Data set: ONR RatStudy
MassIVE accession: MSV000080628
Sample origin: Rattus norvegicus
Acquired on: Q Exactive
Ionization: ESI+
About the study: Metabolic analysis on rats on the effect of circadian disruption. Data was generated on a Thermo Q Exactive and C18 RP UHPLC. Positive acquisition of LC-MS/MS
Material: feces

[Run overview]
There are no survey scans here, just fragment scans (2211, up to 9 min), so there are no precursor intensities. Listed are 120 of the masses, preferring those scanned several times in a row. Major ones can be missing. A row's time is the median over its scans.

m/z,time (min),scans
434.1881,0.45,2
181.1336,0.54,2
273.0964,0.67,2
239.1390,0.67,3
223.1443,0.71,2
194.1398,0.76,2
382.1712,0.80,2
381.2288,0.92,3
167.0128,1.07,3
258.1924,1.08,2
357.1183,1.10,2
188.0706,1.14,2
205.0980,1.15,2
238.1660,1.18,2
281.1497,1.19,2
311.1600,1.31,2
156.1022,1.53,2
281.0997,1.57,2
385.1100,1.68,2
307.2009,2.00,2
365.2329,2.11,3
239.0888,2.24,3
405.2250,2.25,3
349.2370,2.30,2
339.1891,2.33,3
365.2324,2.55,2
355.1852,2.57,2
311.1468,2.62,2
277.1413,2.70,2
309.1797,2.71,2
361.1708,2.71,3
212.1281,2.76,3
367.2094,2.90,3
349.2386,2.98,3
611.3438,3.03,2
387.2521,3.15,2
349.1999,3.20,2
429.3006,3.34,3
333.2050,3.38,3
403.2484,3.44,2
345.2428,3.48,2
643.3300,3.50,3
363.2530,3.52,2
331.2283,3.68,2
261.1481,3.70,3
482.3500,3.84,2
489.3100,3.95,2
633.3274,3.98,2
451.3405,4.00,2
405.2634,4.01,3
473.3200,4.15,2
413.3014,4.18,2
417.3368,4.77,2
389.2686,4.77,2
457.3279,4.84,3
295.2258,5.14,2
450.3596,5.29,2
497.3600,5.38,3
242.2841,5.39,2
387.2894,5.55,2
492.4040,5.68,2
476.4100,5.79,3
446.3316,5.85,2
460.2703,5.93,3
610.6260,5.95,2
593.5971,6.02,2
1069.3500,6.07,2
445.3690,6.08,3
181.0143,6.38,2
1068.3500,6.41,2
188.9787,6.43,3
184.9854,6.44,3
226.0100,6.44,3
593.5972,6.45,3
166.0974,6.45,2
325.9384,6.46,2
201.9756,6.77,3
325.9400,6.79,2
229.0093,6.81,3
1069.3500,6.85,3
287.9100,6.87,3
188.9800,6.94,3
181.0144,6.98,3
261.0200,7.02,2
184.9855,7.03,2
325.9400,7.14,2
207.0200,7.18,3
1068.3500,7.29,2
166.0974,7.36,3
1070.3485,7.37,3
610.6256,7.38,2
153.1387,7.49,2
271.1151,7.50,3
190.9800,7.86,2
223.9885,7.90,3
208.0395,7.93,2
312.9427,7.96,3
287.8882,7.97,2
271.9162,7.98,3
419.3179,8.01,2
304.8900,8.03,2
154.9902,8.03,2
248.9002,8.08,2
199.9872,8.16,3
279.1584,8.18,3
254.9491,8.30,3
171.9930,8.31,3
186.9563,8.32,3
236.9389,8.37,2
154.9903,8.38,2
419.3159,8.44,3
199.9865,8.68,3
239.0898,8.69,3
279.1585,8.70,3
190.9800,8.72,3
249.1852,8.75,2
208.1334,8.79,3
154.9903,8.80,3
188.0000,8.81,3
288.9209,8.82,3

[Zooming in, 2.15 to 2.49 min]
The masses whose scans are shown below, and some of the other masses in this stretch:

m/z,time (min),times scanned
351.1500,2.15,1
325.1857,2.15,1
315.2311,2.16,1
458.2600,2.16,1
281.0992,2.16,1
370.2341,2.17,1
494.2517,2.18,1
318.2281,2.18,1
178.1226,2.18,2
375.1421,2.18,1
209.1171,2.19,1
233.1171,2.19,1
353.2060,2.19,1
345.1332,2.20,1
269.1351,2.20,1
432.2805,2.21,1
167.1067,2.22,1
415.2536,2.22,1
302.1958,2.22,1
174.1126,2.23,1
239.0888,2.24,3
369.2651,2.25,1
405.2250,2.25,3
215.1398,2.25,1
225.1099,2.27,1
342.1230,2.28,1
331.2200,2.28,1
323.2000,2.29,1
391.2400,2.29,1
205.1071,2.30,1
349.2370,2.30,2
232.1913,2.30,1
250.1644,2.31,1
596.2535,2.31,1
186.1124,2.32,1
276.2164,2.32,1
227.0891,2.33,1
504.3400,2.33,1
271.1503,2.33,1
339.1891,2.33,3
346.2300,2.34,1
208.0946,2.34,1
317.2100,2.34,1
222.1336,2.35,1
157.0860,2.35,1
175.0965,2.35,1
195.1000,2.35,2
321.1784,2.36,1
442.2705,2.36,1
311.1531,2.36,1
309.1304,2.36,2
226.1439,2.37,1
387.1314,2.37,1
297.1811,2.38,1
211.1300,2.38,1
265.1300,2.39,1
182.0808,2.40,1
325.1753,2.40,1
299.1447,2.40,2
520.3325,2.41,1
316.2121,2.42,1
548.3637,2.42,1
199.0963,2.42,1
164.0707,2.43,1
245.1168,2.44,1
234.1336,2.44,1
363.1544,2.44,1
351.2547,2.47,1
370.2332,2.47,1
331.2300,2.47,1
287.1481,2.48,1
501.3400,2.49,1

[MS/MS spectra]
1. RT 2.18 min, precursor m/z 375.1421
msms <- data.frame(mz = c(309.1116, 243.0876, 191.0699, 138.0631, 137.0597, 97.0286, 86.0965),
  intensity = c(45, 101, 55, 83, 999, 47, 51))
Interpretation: Ion formula C20H23O7+; adduct and structure open.
Peak formulas, by exact mass: 97.0286: C5H5O2+ | 137.0597: C8H9O2+ | 191.0699: C11H11O3+ | 243.0876: C11H15O6+ | 309.1116: C19H17O4+
Possible structures for C20H22O7 [M+H]+ (probability): Nortrachelogenin, COc1cc(CC2COC(=O)C2(O)Cc2ccc(O)c(OC)c2)ccc1O: 0.06 | COc1cc(C2OCC3(OC3c3ccc(O)c(OC)c3)C2CO)ccc1O: 0.04 | not listed: 0.90

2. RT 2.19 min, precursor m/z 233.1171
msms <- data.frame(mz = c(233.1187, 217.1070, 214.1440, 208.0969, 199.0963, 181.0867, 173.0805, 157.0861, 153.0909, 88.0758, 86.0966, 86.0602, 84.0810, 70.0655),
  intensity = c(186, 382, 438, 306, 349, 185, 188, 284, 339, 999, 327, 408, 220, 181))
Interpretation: By mass alone: 88.0758 C4H10NO+, 86.0966 C5H12N+, 86.0602 C4H8NO+, 84.0810 C5H10N+, 70.0655 C4H8N+. No formula scored well. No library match.

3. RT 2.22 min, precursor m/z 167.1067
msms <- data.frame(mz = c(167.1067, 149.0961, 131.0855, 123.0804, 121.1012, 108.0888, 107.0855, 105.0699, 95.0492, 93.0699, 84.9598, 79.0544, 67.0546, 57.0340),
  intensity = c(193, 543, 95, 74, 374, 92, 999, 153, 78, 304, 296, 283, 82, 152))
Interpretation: Ion formula C10H15O2+; adduct and structure open.
Peak formulas, by exact mass: 57.0340: C3H5O+ | 67.0546: C5H7+ | 79.0544: C6H7+ (loss of C4H8O2) | 93.0699: C7H9+ (loss of C3H6O2) | 95.0492: C6H7O+ (loss of C4H8O) | 105.0699: C8H9+ (loss of C2H6O2) | 107.0855: C8H11+ (loss of C2H4O2) | 123.0804: C8H11O+ (loss of C2H4O) | 131.0855: C10H11+ (loss of 2 H2O) | 149.0961: C10H13O+ (loss of H2O) | 167.1067: C10H15O2+ precursor

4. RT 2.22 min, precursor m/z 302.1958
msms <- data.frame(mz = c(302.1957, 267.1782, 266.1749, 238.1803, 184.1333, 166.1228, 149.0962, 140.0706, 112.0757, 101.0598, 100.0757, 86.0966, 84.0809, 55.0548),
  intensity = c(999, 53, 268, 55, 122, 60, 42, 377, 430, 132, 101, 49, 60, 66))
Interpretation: C15H28NO5+; most likely C15H27NO5 as [M+H]+. No structure assigned.
Peak formulas, by exact mass: 55.0548: C4H7+ | 84.0809: C5H10N+ | 86.0966: C5H12N+ | 100.0757: C5H10NO+ | 101.0598: C5H9O2+ | 112.0757: C6H10NO+ | 140.0706: C7H10NO2+ | 149.0962: C10H13O+ | 166.1228: C10H16NO+ | 184.1333: C10H18NO2+ | 238.1803: C14H24NO2+ (loss of CH2O2 + H2O) | 266.1749: C15H24NO3+ (loss of 2 H2O) | 302.1957: C15H28NO5+ precursor

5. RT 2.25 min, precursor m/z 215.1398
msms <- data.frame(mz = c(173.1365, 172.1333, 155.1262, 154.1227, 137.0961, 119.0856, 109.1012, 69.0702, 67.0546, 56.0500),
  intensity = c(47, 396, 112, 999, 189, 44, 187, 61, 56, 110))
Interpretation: [M+H]+ of C10H18N2O3, probably Dethiobiotin, CC1NC(=O)NC1CCCCCC(=O)O.
Peak formulas, by exact mass: 56.0500: C3H6N+ | 67.0546: C5H7+ | 69.0702: C5H9+ | 109.1012: C8H13+ | 119.0856: C9H11+ | 137.0961: C9H13O+ (loss of CH6N2O2) | 154.1227: C9H16NO+ (loss of CH3NO2) | 172.1333: C9H18NO2+ (loss of HNCO)
Possible structures for C10H18N2O3 [M+H]+ (probability): Dethiobiotin, CC1NC(=O)NC1CCCCCC(=O)O: 0.78 | not listed: 0.22

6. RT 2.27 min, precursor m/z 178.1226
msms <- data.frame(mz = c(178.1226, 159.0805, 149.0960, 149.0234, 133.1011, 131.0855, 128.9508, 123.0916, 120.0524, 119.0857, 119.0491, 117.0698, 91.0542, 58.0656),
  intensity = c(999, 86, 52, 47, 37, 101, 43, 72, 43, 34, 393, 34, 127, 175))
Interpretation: Ion formula C11H16NO+; adduct and structure open.
Peak formulas, by exact mass: 58.0656: C3H8N+ | 91.0542: C7H7+ (loss of C4H9NO) | 117.0698: C9H9+ (loss of C2H7NO) | 119.0491: C8H7O+ (loss of C3H9N) | 119.0857: C9H11+ (loss of C2H5NO) | 131.0855: C10H11+ (loss of CH5NO) | 133.1011: C10H13+ (loss of CH3NO) | 149.0960: C10H13O+ (loss of CH3N) | 178.1226: C11H16NO+ precursor
Possible structures for C11H16NO [M]+ (probability): (2-formylphenyl)methyl-trimethylazanium, C[N+](C)(C)Cc1ccccc1C=O: 0.07 | trimethyl(phenacyl)azanium, C[N+](C)(C)CC(=O)c1ccccc1: 0.05 | (3-formylphenyl)methyl-trimethylazanium, C[N+](C)(C)Cc1cccc(C=O)c1: 0.04 | not listed: 0.84

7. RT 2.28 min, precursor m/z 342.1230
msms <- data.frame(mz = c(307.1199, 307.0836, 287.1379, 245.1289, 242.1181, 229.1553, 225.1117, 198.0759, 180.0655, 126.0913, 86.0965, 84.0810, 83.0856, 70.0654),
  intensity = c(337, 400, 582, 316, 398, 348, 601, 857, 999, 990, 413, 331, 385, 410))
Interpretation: Tentative composition C12H24NO8S+. This scan alone may not settle the call.
Peak formulas, by exact mass: 83.0856: C6H11+ | 180.0655: C9H10NO3+ | 198.0759: C9H12NO4+ | 307.0836: C12H19O7S+ (loss of H2O + NH3)

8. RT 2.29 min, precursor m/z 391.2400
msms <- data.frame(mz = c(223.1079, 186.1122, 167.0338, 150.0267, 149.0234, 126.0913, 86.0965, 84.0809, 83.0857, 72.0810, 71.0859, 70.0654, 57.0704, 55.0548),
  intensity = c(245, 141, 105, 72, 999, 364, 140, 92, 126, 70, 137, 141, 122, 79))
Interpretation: By mass alone: 86.0965 C5H12N+, 84.0809 C5H10N+, 83.0857 C6H11+, 72.0810 C4H10N+, 71.0859 C5H11+, 70.0654 C4H8N+, 57.0704 C4H9+, 55.0548 C4H7+. No formula scored well. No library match.

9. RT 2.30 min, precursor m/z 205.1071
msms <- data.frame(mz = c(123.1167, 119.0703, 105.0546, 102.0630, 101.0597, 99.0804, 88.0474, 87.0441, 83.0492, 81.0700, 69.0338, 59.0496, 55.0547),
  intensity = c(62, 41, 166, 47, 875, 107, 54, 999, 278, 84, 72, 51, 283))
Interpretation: Level 3: related to the [M+H]+ ion of 3-hydroxybutyroyl 5-aminovaleric acid, CC(O)CC(=O)NCCCCC(=O)O, with +O -HN (+0.9840 Da). That gives C9H16O5 ([M+H]+). The formula is firmer than the structure.
Peak formulas, by exact mass: 55.0547: C4H7+ | 69.0338: C4H5O+ | 83.0492: C5H7O+ | 87.0441: C4H7O2+ | 101.0597: C5H9O2+ | 105.0546: C4H9O3+ | 119.0703: C5H11O3+ (loss of C4H6O2)

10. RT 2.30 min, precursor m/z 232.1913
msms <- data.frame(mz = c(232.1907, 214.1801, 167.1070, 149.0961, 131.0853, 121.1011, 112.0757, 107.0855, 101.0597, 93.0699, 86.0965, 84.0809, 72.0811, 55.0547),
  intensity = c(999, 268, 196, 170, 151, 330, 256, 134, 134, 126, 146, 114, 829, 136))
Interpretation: C12H26NO3+; most likely C12H25NO3 as [M+H]+. No structure assigned.
Peak formulas, by exact mass: 55.0547: C4H7+ | 72.0811: C4H10N+ | 84.0809: C5H10N+ | 86.0965: C5H12N+ | 93.0699: C7H9+ | 101.0597: C5H9O2+ | 107.0855: C8H11+ | 112.0757: C6H10NO+ | 214.1801: C12H24NO2+ (loss of H2O) | 232.1907: C12H26NO3+ precursor

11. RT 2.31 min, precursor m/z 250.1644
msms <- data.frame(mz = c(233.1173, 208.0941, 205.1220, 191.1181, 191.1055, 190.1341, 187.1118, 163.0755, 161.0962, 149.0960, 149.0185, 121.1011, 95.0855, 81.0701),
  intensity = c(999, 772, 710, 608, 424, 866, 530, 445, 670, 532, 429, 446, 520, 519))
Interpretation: Tentative composition C11H24NO5+. Another ion of the same compound would help confirm this.

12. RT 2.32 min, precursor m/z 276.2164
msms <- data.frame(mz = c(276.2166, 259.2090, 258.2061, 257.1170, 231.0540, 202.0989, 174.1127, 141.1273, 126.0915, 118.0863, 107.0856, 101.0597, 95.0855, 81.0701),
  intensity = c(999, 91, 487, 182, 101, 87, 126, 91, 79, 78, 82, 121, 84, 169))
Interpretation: Tentative composition C14H30NO4+. This scan alone may not settle the call.
Peak formulas, by exact mass: 81.0701: C6H9+ | 95.0855: C7H11+ | 101.0597: C5H9O2+ | 107.0856: C8H11+ | 118.0863: C5H12NO2+ | 126.0915: C7H12NO+ | 141.1273: C9H17O+ | 174.1127: C8H16NO3+ | 258.2061: C14H28NO3+ (loss of H2O) | 276.2166: C14H30NO4+ precursor

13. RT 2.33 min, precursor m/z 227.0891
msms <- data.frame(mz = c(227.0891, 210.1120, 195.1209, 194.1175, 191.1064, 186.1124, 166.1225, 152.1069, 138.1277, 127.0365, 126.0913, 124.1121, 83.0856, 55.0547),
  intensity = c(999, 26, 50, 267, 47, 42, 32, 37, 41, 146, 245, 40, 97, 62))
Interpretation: Comes out with scan 9, and the two masses fit one molecule, C9H16O5, as [M+H]+ there and [M+Na]+ here. The ion is then C9H16NaO5+.

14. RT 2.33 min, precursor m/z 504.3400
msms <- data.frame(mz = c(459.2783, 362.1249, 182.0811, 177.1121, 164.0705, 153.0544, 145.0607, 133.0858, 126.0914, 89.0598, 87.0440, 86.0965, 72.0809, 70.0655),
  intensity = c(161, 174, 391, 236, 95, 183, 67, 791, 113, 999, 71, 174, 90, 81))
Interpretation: Tentative composition C22H50NO11+.
Peak formulas, by exact mass: 87.0440: C4H7O2+ | 89.0598: C4H9O2+ | 133.0858: C6H13O3+ | 153.0544: C8H9O3+ | 164.0705: C9H10NO2+ | 177.1121: C8H17O4+ | 182.0811: C9H12NO3+ | 459.2783: C20H43O11+ (loss of C2H7N)

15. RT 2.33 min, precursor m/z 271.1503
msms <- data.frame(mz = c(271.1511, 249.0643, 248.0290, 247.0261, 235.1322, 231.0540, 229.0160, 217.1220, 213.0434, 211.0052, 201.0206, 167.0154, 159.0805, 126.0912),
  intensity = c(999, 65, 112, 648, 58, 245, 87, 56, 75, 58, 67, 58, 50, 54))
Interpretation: Likely calcium adduct ion: CaC12H27N2S+.

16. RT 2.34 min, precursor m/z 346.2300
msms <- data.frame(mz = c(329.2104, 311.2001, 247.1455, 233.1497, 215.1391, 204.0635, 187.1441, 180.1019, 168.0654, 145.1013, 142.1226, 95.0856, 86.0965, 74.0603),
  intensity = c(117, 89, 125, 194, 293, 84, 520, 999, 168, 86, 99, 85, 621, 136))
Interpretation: By mass alone: 145.1013 C11H13+, 95.0856 C7H11+, 86.0965 C5H12N+, 74.0603 C3H8NO+. No formula scored well. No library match.

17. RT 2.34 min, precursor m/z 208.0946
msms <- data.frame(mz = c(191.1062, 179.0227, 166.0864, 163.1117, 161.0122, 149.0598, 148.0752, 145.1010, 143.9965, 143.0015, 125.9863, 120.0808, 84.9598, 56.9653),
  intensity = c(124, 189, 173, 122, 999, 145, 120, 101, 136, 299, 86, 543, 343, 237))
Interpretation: Ion formula C9H15NNaO3+; adduct and structure open. Another ion of the same compound would help confirm this. Some main peaks are unassigned, so the spectrum may be mixed.

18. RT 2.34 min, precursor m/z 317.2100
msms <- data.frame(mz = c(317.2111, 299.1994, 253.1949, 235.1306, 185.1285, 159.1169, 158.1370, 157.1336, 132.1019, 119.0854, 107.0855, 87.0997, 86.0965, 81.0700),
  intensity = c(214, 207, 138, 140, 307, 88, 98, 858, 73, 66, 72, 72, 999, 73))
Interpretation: Neutral losses: H2O to 299.1994, CH2O2 + H2O to 253.1949. By mass alone: 159.1169 C12H15+, 157.1336 C8H17N2O+, 119.0854 C9H11+, 107.0855 C8H11+, 86.0965 C5H12N+, 81.0700 C6H9+. No formula scored well. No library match.

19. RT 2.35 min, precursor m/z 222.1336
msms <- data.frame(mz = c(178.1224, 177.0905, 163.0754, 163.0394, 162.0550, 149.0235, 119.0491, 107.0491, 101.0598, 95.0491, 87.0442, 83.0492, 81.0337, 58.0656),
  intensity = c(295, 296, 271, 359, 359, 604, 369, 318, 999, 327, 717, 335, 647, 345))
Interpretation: Elutes with scan 9, and together they fit one molecule, C9H16O5, as [M+H]+ there and [M+NH4]+ here. That would make the ion C9H20NO5+.
Peak formulas, by exact mass: 81.0337: C5H5O+ | 83.0492: C5H7O+ | 87.0442: C4H7O2+ | 95.0491: C6H7O+ | 101.0598: C5H9O2+ | 107.0491: C7H7O+ | 119.0491: C8H7O+

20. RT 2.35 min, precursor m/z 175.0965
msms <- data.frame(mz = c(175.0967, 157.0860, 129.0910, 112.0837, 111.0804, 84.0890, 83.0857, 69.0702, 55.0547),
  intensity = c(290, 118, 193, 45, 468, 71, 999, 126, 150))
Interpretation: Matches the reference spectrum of Suberic acid. Formula C8H14O4, ion [M+H]+, structure O=C(O)CCCCCCC(=O)O. Regioisomers cannot be ruled out by MS2. Class: Lipids and lipid-like molecules > Fatty Acyls.
Peak formulas, by exact mass: 55.0547: C4H7+ | 69.0702: C5H9+ | 83.0857: C6H11+ (loss of C2H4O4) | 111.0804: C7H11O+ (loss of CH2O2 + H2O) | 129.0910: C7H13O2+ (loss of CH2O2) | 157.0860: C8H13O3+ (loss of H2O) | 175.0967: C8H15O4+ precursor

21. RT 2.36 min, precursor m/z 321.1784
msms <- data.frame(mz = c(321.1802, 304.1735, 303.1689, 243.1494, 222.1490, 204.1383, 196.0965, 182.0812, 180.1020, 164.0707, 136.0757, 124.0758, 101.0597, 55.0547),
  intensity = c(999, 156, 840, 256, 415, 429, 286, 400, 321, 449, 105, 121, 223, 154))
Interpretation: Ion formula C15H26N2NaO4+; adduct and structure open. Another ion of the same compound would help confirm this.
Peak formulas, by exact mass: 55.0547: C4H7+ | 101.0597: C5H9O2+ | 124.0758: C7H10NO+ | 136.0757: C8H10NO+ | 164.0707: C9H10NO2+ | 180.1020: C10H14NO2+ | 182.0812: C9H12NO3+ | 196.0965: C10H14NO3+ | 204.1383: C13H18NO+ | 222.1490: C13H20NO2+ (loss of C2H6NNaO2) | 243.1494: C15H19N2O+ | 303.1689: C15H24N2NaO3+ (loss of H2O) | 321.1802: C15H26N2NaO4+ precursor

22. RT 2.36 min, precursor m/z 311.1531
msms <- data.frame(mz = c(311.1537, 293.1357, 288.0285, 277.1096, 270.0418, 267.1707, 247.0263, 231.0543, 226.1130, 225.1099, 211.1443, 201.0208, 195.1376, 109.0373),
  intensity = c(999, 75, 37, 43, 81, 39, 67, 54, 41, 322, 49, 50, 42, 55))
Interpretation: No formula scored well. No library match.

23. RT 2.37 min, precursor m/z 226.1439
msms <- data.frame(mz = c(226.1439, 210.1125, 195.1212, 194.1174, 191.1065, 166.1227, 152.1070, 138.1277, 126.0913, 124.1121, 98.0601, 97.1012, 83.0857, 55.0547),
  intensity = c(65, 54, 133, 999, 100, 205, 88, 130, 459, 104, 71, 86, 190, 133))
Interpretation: Ion formula C12H20NO3+; adduct and structure open.
Peak formulas, by exact mass: 55.0547: C4H7+ | 83.0857: C6H11+ | 97.1012: C7H13+ | 98.0601: C5H8NO+ | 124.1121: C8H14N+ | 126.0913: C7H12NO+ | 138.1277: C9H16N+ (loss of C3H4O3) | 152.1070: C9H14NO+ (loss of C3H6O2) | 166.1227: C10H16NO+ (loss of C2H4O2) | 191.1065: C12H15O2+ (loss of H2O + NH3) | 194.1174: C11H16NO2+ (loss of CH4O) | 210.1125: C11H16NO3+ (loss of CH4) | 226.1439: C12H20NO3+ precursor

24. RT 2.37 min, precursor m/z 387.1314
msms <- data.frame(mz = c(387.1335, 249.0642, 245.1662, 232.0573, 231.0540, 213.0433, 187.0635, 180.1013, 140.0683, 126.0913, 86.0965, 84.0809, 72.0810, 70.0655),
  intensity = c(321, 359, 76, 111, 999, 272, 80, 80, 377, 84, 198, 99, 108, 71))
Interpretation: By mass alone: 86.0965 C5H12N+, 84.0809 C5H10N+, 72.0810 C4H10N+, 70.0655 C4H8N+. Candidate ion formulas, none certain: C21H20N2NaO4+, score 0.09. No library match.

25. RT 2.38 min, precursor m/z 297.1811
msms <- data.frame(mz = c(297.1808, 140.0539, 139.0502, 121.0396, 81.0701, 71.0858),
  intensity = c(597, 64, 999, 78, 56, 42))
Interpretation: Tentative composition C15H25N2O4+. This spectrum alone may not be enough to confirm it.
Peak formulas, by exact mass: 71.0858: C5H11+ | 81.0701: C6H9+ | 121.0396: C6H5N2O+ | 139.0502: C6H7N2O2+ | 297.1808: C15H25N2O4+ precursor

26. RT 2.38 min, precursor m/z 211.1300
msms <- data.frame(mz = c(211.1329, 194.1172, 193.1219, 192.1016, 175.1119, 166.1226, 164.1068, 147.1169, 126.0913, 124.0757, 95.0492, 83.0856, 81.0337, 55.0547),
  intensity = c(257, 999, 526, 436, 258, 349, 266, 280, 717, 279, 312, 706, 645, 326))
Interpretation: By mass alone: 83.0856 C6H11+, 55.0547 C4H7+. No formula scored well. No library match.

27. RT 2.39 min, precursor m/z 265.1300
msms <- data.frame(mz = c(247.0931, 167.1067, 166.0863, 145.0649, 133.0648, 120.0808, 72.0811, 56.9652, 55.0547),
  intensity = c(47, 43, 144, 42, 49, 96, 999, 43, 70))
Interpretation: By mass alone: 120.0808 C8H10N+, 72.0811 C4H10N+, 55.0547 C4H7+. Candidate ion formulas, none certain: C12H17N4O3+, score 0.19. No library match.

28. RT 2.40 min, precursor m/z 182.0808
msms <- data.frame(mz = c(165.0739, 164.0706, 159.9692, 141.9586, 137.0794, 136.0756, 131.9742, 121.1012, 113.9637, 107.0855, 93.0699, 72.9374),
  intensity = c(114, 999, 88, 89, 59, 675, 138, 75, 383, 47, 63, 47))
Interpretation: C9H12NO3+; most likely C9H11NO3 as [M+H]+. No structure assigned.
Peak formulas, by exact mass: 93.0699: C7H9+ (loss of C2H3NO3) | 107.0855: C8H11+ (loss of CHNO3) | 136.0756: C8H10NO+ (loss of CH2O2) | 164.0706: C9H10NO2+ (loss of H2O)

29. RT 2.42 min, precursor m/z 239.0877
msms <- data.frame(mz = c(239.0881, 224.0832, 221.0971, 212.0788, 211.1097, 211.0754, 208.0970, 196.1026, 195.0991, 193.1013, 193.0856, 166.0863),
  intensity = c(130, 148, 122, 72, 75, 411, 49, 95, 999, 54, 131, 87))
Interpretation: C10H16NaO5+; most likely C10H16O5 as [M+Na]+. No structure assigned. This scan alone may not settle the call.
Peak formulas, by exact mass: 195.0991: C9H16NaO3+ (loss of CO2) | 239.0881: C10H16NaO5+ precursor

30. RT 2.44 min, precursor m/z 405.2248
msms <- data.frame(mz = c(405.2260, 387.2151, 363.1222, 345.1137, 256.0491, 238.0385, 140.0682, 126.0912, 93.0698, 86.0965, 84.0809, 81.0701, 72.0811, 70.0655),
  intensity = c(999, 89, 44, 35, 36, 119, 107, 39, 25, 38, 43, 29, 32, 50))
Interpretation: Neutral losses: H2O to 387.2151. By mass alone: 93.0698 C7H9+, 86.0965 C5H12N+, 84.0809 C5H10N+, 81.0701 C6H9+, 72.0811 C4H10N+, 70.0655 C4H8N+. No formula scored well. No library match.

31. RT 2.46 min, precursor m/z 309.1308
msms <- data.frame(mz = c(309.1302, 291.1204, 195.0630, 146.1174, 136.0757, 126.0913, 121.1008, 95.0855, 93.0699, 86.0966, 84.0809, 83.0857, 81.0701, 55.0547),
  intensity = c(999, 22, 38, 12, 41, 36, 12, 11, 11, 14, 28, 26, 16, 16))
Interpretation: Best formula C12H16N6O4 as [M+H]+; not identified further.
Peak formulas, by exact mass: 55.0547: C4H7+ | 81.0701: C6H9+ | 83.0857: C6H11+ | 84.0809: C5H10N+ | 86.0966: C5H12N+ | 93.0699: C7H9+ | 95.0855: C7H11+ | 126.0913: C7H12NO+ | 136.0757: C8H10NO+ | 195.0630: C6H7N6O2+ | 291.1204: C12H15N6O3+ (loss of H2O) | 309.1302: C12H17N6O4+ precursor

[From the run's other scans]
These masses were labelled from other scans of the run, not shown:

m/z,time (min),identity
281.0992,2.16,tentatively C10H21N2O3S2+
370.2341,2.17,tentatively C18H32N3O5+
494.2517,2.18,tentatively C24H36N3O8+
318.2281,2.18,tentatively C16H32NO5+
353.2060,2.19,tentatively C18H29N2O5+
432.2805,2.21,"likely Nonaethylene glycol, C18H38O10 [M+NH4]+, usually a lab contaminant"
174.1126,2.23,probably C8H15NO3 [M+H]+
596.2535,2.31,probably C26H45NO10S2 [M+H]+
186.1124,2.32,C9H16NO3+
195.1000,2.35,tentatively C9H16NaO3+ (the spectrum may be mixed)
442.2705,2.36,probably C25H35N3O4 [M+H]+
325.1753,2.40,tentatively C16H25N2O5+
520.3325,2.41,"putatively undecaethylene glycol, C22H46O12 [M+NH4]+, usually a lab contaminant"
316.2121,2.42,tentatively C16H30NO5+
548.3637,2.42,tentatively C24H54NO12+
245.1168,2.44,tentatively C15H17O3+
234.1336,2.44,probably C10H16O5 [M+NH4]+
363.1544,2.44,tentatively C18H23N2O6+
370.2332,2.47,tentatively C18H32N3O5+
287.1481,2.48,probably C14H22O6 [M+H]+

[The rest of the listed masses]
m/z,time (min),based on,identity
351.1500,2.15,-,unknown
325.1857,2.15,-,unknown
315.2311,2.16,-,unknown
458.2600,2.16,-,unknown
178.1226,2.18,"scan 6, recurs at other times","C11H16NO+ (perhaps background, or a peak's tail)"
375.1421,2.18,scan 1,C20H23O7+
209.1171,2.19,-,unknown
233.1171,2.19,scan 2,unknown
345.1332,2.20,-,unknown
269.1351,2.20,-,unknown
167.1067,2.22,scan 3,C10H15O2+
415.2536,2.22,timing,"probably [M+H]+ of the molecule that gives 432.2805 (likely Nonaethylene glycol), usually a lab contaminant"
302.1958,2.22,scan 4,probably C15H27NO5 [M+H]+
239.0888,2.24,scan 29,probably C10H16O5 [M+Na]+
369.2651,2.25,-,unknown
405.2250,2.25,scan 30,unknown
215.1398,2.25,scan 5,"likely Dethiobiotin, C10H18N2O3 [M+H]+"
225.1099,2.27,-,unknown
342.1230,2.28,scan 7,tentatively C12H24NO8S+
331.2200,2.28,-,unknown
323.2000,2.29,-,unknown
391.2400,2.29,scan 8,unknown
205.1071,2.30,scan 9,probably C9H16O5 [M+H]+
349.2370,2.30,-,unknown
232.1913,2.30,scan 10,probably C12H25NO3 [M+H]+
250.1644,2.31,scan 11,tentatively C11H24NO5+
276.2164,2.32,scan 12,tentatively C14H30NO4+
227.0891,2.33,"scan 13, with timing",probably [M+Na]+ of the molecule that gives 205.1071 (C9H16O5)
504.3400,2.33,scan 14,tentatively C22H50NO11+
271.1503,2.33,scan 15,probably a calcium adduct ion
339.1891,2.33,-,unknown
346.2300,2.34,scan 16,unknown
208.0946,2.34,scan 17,probably C9H15NNaO3+ (the spectrum may be mixed)
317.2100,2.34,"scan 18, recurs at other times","unknown (perhaps background, or a peak's tail)"
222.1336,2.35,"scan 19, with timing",probably [M+NH4]+ of the molecule that gives 205.1071 (C9H16O5)
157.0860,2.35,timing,probably [M+H-H2O]+ of the molecule that gives 175.0965 (putatively Suberic acid)
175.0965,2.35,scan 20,"putatively Suberic acid, C8H14O4 [M+H]+"
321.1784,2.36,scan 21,probably C15H26N2NaO4+
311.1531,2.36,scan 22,unknown
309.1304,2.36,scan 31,probably C12H16N6O4 [M+H]+
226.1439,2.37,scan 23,C12H20NO3+
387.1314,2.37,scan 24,unknown
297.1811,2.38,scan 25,tentatively C15H25N2O4+
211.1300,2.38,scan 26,unknown
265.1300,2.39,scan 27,unknown
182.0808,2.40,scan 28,probably C9H11NO3 [M+H]+
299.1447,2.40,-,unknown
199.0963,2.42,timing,probably [M+H-H2O]+ of the molecule that gives 234.1336 (C10H16O5)
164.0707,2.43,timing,probably [M+H-H2O]+ of the molecule that gives 182.0808 (C9H11NO3)
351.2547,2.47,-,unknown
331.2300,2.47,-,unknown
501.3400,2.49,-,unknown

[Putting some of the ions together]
- At 2.21 min, 2 masses probably come from one molecule, likely Nonaethylene glycol (C18H38O10), usually a lab contaminant: 432.2805 [M+NH4]+ and 415.2536 [M+H]+.
- At 2.30 min, 3 masses probably come from one molecule, C9H16O5: 205.1071 [M+H]+, 227.0891 [M+Na]+ and 222.1336 [M+NH4]+.
- At 2.35 min, 2 masses probably come from one molecule, putatively Suberic acid (C8H14O4): 175.0965 [M+H]+ and 157.0860 [M+H-H2O]+.
- At 2.40 min, 2 masses probably come from one molecule, C9H11NO3: 182.0808 [M+H]+ and 164.0707 [M+H-H2O]+.
- At 2.44 min, 2 masses probably come from one molecule, C10H16O5: 234.1336 [M+NH4]+ and 199.0963 [M+H-H2O]+.